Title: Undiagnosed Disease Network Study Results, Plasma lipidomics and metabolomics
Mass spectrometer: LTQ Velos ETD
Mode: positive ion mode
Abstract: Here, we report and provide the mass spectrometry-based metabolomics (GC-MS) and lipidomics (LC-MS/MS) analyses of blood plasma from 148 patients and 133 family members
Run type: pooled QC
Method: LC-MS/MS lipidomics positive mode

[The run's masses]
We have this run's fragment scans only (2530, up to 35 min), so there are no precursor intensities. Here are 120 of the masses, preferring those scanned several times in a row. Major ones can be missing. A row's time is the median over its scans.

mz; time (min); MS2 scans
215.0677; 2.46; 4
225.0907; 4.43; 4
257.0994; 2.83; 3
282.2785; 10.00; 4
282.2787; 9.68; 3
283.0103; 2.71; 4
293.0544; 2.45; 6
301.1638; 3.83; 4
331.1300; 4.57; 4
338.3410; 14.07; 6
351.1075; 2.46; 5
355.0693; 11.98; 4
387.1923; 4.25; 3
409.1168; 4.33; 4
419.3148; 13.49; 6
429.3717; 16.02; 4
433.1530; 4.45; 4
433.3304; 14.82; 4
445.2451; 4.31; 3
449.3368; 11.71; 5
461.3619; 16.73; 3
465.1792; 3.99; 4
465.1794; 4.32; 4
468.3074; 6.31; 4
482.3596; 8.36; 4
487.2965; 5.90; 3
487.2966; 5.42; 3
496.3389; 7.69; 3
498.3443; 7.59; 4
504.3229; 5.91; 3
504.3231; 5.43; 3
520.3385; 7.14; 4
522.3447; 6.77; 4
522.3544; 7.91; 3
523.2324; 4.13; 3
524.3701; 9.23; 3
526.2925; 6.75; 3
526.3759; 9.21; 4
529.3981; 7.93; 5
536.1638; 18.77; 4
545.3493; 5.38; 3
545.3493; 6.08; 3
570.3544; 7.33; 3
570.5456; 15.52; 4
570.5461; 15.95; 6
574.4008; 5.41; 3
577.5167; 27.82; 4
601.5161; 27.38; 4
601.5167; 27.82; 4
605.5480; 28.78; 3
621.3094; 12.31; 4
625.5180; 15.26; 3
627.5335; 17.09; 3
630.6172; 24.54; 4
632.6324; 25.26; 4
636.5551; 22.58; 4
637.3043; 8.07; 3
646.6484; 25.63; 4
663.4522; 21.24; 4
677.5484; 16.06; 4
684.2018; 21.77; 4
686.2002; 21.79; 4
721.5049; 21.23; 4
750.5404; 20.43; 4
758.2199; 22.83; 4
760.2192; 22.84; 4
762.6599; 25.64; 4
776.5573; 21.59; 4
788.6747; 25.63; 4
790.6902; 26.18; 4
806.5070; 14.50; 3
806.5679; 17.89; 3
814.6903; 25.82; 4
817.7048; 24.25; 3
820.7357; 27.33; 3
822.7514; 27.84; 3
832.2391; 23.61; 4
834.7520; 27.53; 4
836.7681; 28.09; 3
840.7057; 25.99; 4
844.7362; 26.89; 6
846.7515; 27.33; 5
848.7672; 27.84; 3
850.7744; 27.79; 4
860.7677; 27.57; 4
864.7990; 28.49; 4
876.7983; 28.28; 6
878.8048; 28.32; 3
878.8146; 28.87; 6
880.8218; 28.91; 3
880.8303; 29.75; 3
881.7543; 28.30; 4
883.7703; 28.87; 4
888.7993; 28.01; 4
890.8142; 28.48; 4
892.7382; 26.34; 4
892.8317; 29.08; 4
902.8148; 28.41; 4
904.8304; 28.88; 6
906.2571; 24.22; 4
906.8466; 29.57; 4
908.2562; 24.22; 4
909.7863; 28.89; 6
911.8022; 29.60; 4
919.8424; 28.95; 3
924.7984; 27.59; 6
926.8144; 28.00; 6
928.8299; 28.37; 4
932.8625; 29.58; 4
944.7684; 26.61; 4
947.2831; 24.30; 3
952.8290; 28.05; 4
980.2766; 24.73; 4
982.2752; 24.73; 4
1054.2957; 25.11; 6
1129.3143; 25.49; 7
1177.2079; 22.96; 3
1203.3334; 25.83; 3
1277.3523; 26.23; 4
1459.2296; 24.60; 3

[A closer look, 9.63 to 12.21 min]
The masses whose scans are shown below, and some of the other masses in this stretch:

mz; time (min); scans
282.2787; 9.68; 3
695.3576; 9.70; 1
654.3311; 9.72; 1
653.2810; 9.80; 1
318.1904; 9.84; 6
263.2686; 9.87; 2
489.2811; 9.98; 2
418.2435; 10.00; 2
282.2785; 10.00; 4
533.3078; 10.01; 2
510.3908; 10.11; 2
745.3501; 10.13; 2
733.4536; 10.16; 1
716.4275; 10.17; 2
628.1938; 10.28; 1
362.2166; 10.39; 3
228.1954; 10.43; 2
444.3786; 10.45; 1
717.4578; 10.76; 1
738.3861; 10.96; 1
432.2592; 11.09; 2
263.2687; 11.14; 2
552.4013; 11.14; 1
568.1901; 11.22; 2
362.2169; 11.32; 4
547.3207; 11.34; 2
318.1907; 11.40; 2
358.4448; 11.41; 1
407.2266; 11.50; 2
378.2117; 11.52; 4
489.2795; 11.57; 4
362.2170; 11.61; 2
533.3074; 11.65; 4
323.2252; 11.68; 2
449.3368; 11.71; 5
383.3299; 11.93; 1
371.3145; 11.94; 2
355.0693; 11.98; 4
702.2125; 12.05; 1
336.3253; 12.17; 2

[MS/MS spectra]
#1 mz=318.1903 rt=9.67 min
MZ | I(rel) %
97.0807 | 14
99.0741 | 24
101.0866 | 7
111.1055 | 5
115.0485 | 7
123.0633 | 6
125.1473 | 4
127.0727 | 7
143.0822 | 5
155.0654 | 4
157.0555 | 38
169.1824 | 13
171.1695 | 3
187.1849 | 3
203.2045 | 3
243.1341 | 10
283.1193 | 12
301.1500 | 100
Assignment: Ion formula C15H28NO6+; adduct and structure open. This scan alone may not settle the call.

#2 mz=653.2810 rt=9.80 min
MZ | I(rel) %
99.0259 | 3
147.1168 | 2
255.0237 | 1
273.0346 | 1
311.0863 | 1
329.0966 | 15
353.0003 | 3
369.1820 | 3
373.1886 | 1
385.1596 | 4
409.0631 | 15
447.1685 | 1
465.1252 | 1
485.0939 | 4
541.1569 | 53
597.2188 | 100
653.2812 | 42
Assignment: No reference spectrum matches. Formula candidates: C36H42N2NaO8+ 0.17. Mass differences fit C4H8 to 597.2188.

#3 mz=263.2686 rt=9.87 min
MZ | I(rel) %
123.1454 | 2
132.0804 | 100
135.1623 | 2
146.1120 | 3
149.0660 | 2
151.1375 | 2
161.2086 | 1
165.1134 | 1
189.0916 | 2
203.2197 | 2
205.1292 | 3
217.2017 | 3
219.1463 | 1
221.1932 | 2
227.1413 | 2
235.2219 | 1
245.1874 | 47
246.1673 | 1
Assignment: Best ion formula, uncertain: C14H35N2O2+. This scan alone may not settle the call.

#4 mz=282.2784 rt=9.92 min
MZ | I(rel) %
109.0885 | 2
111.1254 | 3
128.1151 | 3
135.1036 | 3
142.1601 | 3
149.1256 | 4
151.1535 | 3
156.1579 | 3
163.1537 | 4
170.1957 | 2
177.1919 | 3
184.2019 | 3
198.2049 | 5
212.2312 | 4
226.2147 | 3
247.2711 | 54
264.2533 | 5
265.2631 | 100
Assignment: Best ion formula, uncertain: C18H36NO+. This scan alone may not settle the call. Some main peaks are unassigned, so the spectrum may be mixed.

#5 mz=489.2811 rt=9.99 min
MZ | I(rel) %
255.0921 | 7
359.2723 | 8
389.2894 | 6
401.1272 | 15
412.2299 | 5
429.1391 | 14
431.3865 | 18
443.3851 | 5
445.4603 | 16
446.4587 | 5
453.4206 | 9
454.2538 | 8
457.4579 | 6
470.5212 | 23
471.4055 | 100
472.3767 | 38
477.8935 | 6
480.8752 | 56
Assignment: Best ion formula, uncertain: C26H42NaO7+. This scan alone may not settle the call.

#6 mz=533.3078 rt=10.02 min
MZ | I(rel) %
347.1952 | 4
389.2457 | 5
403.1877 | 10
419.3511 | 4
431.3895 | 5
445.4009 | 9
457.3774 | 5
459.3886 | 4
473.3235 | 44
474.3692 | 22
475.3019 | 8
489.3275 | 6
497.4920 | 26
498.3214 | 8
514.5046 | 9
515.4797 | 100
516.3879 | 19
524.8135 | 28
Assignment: Best ion formula, uncertain: C28H46NaO8+. This scan alone may not settle the call.

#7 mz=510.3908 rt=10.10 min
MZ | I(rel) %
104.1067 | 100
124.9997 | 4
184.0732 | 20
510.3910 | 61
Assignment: Probably LPC O-18:0, C26H56NO6P, as [M+H]+. Confidence 0.75.
Peak assignments: 510.3910 C26H57NO6P+ (precursor) | 184.0732 C5H15NO4P+ | 104.1067 C5H14NO+

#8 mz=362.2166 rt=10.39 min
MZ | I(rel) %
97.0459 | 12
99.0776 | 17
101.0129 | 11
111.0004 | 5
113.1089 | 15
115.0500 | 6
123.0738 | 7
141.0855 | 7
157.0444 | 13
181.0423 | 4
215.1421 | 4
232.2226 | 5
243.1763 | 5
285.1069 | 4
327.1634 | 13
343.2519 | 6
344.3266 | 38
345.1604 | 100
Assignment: Ion formula C17H32NO7+; adduct and structure open. This scan alone may not settle the call.

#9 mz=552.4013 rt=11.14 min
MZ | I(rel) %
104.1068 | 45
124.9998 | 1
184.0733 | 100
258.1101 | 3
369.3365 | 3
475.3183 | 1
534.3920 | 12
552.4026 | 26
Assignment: lysophosphatidylcholine; LPC 20:0; C28H58NO7P; [M+H]+. The spectrum gives chain length, not branching or attachment site.
Peak assignments: 552.4026 C28H59NO7P+ (precursor) | 534.3920 C28H57NO6P+ loss of H2O | 184.0733 C5H15NO4P+ | 104.1068 C5H14NO+

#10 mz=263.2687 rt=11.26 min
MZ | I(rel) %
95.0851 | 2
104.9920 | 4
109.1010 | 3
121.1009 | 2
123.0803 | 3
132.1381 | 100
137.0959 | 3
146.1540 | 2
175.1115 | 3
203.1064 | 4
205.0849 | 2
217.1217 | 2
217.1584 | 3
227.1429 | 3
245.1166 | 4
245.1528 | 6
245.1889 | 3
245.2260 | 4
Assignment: Best ion formula, uncertain: C14H35N2O2+. Confidence 0.74.
Peak assignments: 132.1381 C7H18NO+

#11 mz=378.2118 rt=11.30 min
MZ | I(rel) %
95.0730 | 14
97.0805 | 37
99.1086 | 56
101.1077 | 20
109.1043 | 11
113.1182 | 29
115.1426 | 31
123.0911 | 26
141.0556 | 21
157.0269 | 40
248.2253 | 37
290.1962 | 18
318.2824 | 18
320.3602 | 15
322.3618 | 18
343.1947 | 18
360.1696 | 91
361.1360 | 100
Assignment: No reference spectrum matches. No formula scored well. Low-mass fragments fit 123.0911 C7H11N2+, 101.1077 C5H13N2+.

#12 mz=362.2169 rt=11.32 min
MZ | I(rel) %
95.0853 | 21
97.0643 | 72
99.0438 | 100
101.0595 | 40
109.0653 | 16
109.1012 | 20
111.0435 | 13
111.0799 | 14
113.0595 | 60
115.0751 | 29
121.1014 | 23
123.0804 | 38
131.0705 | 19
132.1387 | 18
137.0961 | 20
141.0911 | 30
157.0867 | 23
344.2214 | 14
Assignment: C17H32NO7+; most likely C17H28O7 as [M+NH4]+. No structure assigned. Confidence 0.79.
Peak assignments: 157.0867 C8H13O3+ | 141.0911 C8H13O2+ | 137.0961 C9H13O+ | 131.0705 C6H11O3+ | 123.0804 C8H11O+ | 121.1014 C9H13+ | 115.0751 C6H11O2+ | 113.0595 C6H9O2+ | 111.0799 C7H11O+ | 111.0435 C6H7O2+ | 109.1012 C8H13+ | 109.0653 C7H9O+ | 101.0595 C5H9O2+ | 99.0438 C5H7O2+ | 97.0643 C6H9O+ | 95.0853 C7H11+

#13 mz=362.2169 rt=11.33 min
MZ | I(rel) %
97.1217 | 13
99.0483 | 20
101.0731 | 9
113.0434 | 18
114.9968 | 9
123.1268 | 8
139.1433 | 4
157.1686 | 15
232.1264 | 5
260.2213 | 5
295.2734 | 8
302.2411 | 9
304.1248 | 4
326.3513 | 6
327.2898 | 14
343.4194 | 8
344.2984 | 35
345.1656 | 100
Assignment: Ion formula C17H32NO7+; adduct and structure open. This scan alone may not settle the call.

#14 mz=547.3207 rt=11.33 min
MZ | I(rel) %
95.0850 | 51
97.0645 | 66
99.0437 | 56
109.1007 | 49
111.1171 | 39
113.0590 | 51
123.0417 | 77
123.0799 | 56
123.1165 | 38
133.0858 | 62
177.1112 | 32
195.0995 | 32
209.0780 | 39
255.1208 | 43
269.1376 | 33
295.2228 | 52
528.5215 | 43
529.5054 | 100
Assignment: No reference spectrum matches. No formula scored well. Low-mass fragments fit 133.0858 C6H13O3+, 123.1165 C9H15+, 111.1171 C8H15+, 109.1007 C8H13+, 99.0437 C5H7O2+, 97.0645 C6H9O+, 95.0850 C7H11+.

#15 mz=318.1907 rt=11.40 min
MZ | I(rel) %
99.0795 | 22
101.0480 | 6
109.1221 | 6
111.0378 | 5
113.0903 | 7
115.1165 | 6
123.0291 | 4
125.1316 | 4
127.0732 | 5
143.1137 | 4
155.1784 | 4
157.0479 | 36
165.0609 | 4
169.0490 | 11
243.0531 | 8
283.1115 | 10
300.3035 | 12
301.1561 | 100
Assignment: Ion formula C15H28NO6+; adduct and structure open. This scan alone may not settle the call. Some main peaks are unassigned, so the spectrum may be mixed.

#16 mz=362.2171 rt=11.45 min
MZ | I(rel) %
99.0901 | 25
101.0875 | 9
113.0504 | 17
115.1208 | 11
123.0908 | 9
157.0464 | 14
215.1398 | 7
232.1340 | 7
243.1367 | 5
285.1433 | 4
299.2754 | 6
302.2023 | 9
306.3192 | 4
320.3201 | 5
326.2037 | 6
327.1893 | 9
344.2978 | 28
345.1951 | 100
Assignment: Best ion formula, uncertain: C17H32NO7+. This scan alone may not settle the call.

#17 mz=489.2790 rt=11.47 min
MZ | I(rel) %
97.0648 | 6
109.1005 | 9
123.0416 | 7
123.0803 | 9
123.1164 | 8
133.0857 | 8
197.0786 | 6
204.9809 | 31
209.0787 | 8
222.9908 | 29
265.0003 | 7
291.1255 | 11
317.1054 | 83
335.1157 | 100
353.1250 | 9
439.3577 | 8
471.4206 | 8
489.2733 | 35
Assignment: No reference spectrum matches. No formula scored well. Low-mass fragments fit 133.0857 C6H13O3+, 123.1164 C9H15+, 123.0803 C8H11O+, 109.1005 C8H13+, 97.0648 C6H9O+.

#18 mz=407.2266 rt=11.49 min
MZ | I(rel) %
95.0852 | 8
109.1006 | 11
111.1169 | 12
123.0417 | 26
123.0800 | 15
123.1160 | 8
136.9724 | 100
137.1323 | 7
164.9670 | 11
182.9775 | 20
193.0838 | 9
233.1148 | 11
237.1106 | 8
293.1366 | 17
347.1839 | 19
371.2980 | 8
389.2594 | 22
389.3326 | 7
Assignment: C20H39O4S2+; most likely C20H38O4S2 as [M+H]+. No structure assigned. This scan alone may not settle the call. Confidence 0.77.
Peak assignments: 182.9775 C4H7O4S2+ | 164.9670 C4H5O3S2+ | 137.1323 C10H17+ | 136.9724 C3H5O2S2+ | 123.1160 C9H15+ | 123.0800 C8H11O+ | 111.1169 C8H15+ | 109.1006 C8H13+ | 95.0852 C7H11+
Candidates for C20H38O4S2 [M+H]+, with the chance of each: CCCCC(CC)COC(=O)CSSCC(=O)OCC(CC)CCCC (14%) | CCCCCCCCCCCCCCCCOC(=O)CSSCC(=O)O (in silico) (4%) | CC(C)CCCCCOC(=O)CSSCC(=O)OCCCCCC(C)C (3%) | octyl 2-[(2-octoxy-2-oxoethyl)disulfanyl]acetate, CCCCCCCCOC(=O)CSSCC(=O)OCCCCCCCC (3%) | none of these (76%)

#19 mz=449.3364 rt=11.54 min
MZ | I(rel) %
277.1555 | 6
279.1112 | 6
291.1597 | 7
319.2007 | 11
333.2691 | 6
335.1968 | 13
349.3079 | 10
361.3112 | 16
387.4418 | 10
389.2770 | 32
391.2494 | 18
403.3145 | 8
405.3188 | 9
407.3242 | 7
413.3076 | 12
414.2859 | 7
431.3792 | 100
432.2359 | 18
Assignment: Best ion formula, uncertain: C26H45N2O4+. This scan alone may not settle the call.

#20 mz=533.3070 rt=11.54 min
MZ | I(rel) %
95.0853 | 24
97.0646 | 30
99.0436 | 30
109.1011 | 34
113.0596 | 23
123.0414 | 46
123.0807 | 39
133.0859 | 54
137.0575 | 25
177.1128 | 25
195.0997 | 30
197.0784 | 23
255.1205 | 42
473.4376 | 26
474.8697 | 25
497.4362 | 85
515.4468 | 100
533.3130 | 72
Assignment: Best ion formula, uncertain: C28H46NaO8+. This scan alone may not settle the call. Confidence 0.75.
Peak assignments: 533.3130 C28H46NaO8+ (precursor) | 255.1205 C11H20NaO5+ | 197.0784 C8H14NaO4+ | 195.0997 C9H16NaO3+ | 137.0575 C6H10NaO2+ | 123.0807 C8H11O+ | 123.0414 C5H8NaO2+ | 113.0596 C6H9O2+ | 109.1011 C8H13+ | 99.0436 C5H7O2+ | 97.0646 C6H9O+ | 95.0853 C7H11+

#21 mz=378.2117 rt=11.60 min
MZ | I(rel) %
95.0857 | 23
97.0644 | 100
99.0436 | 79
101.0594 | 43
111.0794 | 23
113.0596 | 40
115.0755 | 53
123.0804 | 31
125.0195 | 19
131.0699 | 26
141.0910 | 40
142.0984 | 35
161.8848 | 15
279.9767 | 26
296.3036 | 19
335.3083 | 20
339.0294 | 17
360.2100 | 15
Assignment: Best ion formula, uncertain: C17H32NO8+. The call may need more than this one scan. Confidence 0.59.
Peak assignments: 141.0910 C8H13O2+ | 131.0699 C6H11O3+ | 123.0804 C8H11O+ | 115.0755 C6H11O2+ | 113.0596 C6H9O2+ | 111.0794 C7H11O+ | 101.0594 C5H9O2+ | 99.0436 C5H7O2+ | 97.0644 C6H9O+ | 95.0857 C7H11+

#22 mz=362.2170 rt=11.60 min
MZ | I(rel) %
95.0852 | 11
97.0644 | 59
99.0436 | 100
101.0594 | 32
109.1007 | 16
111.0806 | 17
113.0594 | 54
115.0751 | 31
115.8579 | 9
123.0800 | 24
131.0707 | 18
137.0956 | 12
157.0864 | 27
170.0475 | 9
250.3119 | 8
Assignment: C17H32NO7+; most likely C17H28O7 as [M+NH4]+. No structure assigned. Confidence 0.80.
Peak assignments: 157.0864 C8H13O3+ | 137.0956 C9H13O+ | 131.0707 C6H11O3+ | 123.0800 C8H11O+ | 115.0751 C6H11O2+ | 113.0594 C6H9O2+ | 111.0806 C7H11O+ | 109.1007 C8H13+ | 101.0594 C5H9O2+ | 99.0436 C5H7O2+ | 97.0644 C6H9O+ | 95.0852 C7H11+

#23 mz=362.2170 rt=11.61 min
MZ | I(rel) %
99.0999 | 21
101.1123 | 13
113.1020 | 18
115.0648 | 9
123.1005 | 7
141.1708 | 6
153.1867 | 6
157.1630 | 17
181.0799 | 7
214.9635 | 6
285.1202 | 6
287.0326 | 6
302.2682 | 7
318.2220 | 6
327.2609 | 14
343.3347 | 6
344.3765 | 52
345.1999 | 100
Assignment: Ion formula C17H32NO7+; adduct and structure open. This scan alone may not settle the call.

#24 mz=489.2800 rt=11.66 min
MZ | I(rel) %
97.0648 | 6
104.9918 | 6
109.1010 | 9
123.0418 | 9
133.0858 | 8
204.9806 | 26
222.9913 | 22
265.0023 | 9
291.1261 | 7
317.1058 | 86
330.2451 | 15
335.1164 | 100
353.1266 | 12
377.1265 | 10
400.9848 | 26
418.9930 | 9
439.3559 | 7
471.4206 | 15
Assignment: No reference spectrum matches. No formula scored well. Low-mass fragments fit 133.0858 C6H13O3+, 109.1010 C8H13+, 97.0648 C6H9O+.

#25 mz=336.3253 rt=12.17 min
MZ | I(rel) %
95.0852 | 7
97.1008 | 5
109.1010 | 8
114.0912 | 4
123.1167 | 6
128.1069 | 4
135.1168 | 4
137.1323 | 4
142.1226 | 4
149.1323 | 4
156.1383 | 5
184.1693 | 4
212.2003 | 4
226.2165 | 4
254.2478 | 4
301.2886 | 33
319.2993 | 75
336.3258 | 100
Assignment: Ion formula C22H42NO+; adduct and structure open. Confidence 0.99.
Peak assignments: 336.3258 C22H42NO+ (precursor) | 319.2993 C22H39O+ loss of NH3 | 301.2886 C22H37+ loss of H2O + NH3 | 254.2478 C16H32NO+ loss of C6H10 | 226.2165 C14H28NO+ | 212.2003 C13H26NO+ | 184.1693 C11H22NO+ | 156.1383 C9H18NO+ | 149.1323 C11H17+ | 142.1226 C8H16NO+ | 137.1323 C10H17+ | 135.1168 C10H15+ | 128.1069 C7H14NO+ | 123.1167 C9H15+ | 114.0912 C6H12NO+ | 109.1010 C8H13+ | 97.1008 C7H13+ | 95.0852 C7H11+

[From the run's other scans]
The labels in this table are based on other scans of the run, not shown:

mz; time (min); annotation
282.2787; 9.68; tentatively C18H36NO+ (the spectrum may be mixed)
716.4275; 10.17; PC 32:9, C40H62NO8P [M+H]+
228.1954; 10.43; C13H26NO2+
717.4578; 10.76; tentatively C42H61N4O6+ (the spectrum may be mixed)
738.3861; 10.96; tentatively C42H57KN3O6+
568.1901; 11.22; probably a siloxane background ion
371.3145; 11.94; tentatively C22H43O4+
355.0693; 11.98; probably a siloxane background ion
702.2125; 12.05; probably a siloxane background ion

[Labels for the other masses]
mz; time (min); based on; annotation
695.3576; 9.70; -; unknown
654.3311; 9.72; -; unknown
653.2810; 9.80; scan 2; unknown
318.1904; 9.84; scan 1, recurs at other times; probably C15H28NO6+ (perhaps background, or a peak's tail)
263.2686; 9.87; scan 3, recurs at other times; tentatively C14H35N2O2+ (perhaps background, or a peak's tail)
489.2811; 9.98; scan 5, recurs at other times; tentatively C26H42NaO7+ (perhaps background, or a peak's tail)
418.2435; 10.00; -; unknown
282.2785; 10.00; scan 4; tentatively C18H36NO+ (the spectrum may be mixed)
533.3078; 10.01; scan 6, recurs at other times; tentatively C28H46NaO8+ (perhaps background, or a peak's tail)
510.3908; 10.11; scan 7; likely LPC O-18:0, C26H56NO6P [M+H]+
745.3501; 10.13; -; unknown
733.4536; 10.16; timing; probably [M+NH4]+ of the molecule that gives 716.4275 (PC 32:9)
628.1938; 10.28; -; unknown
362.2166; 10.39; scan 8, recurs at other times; probably C17H32NO7+ (perhaps background, or a peak's tail)
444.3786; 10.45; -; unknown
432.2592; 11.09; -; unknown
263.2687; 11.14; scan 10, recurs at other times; tentatively C14H35N2O2+ (perhaps background, or a peak's tail)
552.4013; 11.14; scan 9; LPC 20:0, C28H58NO7P [M+H]+
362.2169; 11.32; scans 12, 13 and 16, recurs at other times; probably C17H28O7 [M+NH4]+ (perhaps background, or a peak's tail)
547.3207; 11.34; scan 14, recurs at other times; unknown (perhaps background, or a peak's tail)
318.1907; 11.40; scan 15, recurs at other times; probably C15H28NO6+ (the spectrum may be mixed) (perhaps background, or a peak's tail)
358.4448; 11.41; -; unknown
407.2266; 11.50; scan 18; probably C20H38O4S2 [M+H]+
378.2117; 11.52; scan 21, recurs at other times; tentatively C17H32NO8+ (perhaps background, or a peak's tail)
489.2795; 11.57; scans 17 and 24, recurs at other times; unknown (perhaps background, or a peak's tail)
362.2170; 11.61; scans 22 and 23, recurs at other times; probably C17H28O7 [M+NH4]+ (perhaps background, or a peak's tail)
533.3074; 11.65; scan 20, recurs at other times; tentatively C28H46NaO8+ (perhaps background, or a peak's tail)
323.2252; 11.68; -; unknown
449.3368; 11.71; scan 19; tentatively C26H45N2O4+
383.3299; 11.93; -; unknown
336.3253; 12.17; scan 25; C22H42NO+

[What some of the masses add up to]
- At 10.17 min, 2 masses probably come from one molecule, PC 32:9 (C40H62NO8P): 716.4275 [M+H]+ and 733.4536 [M+NH4]+.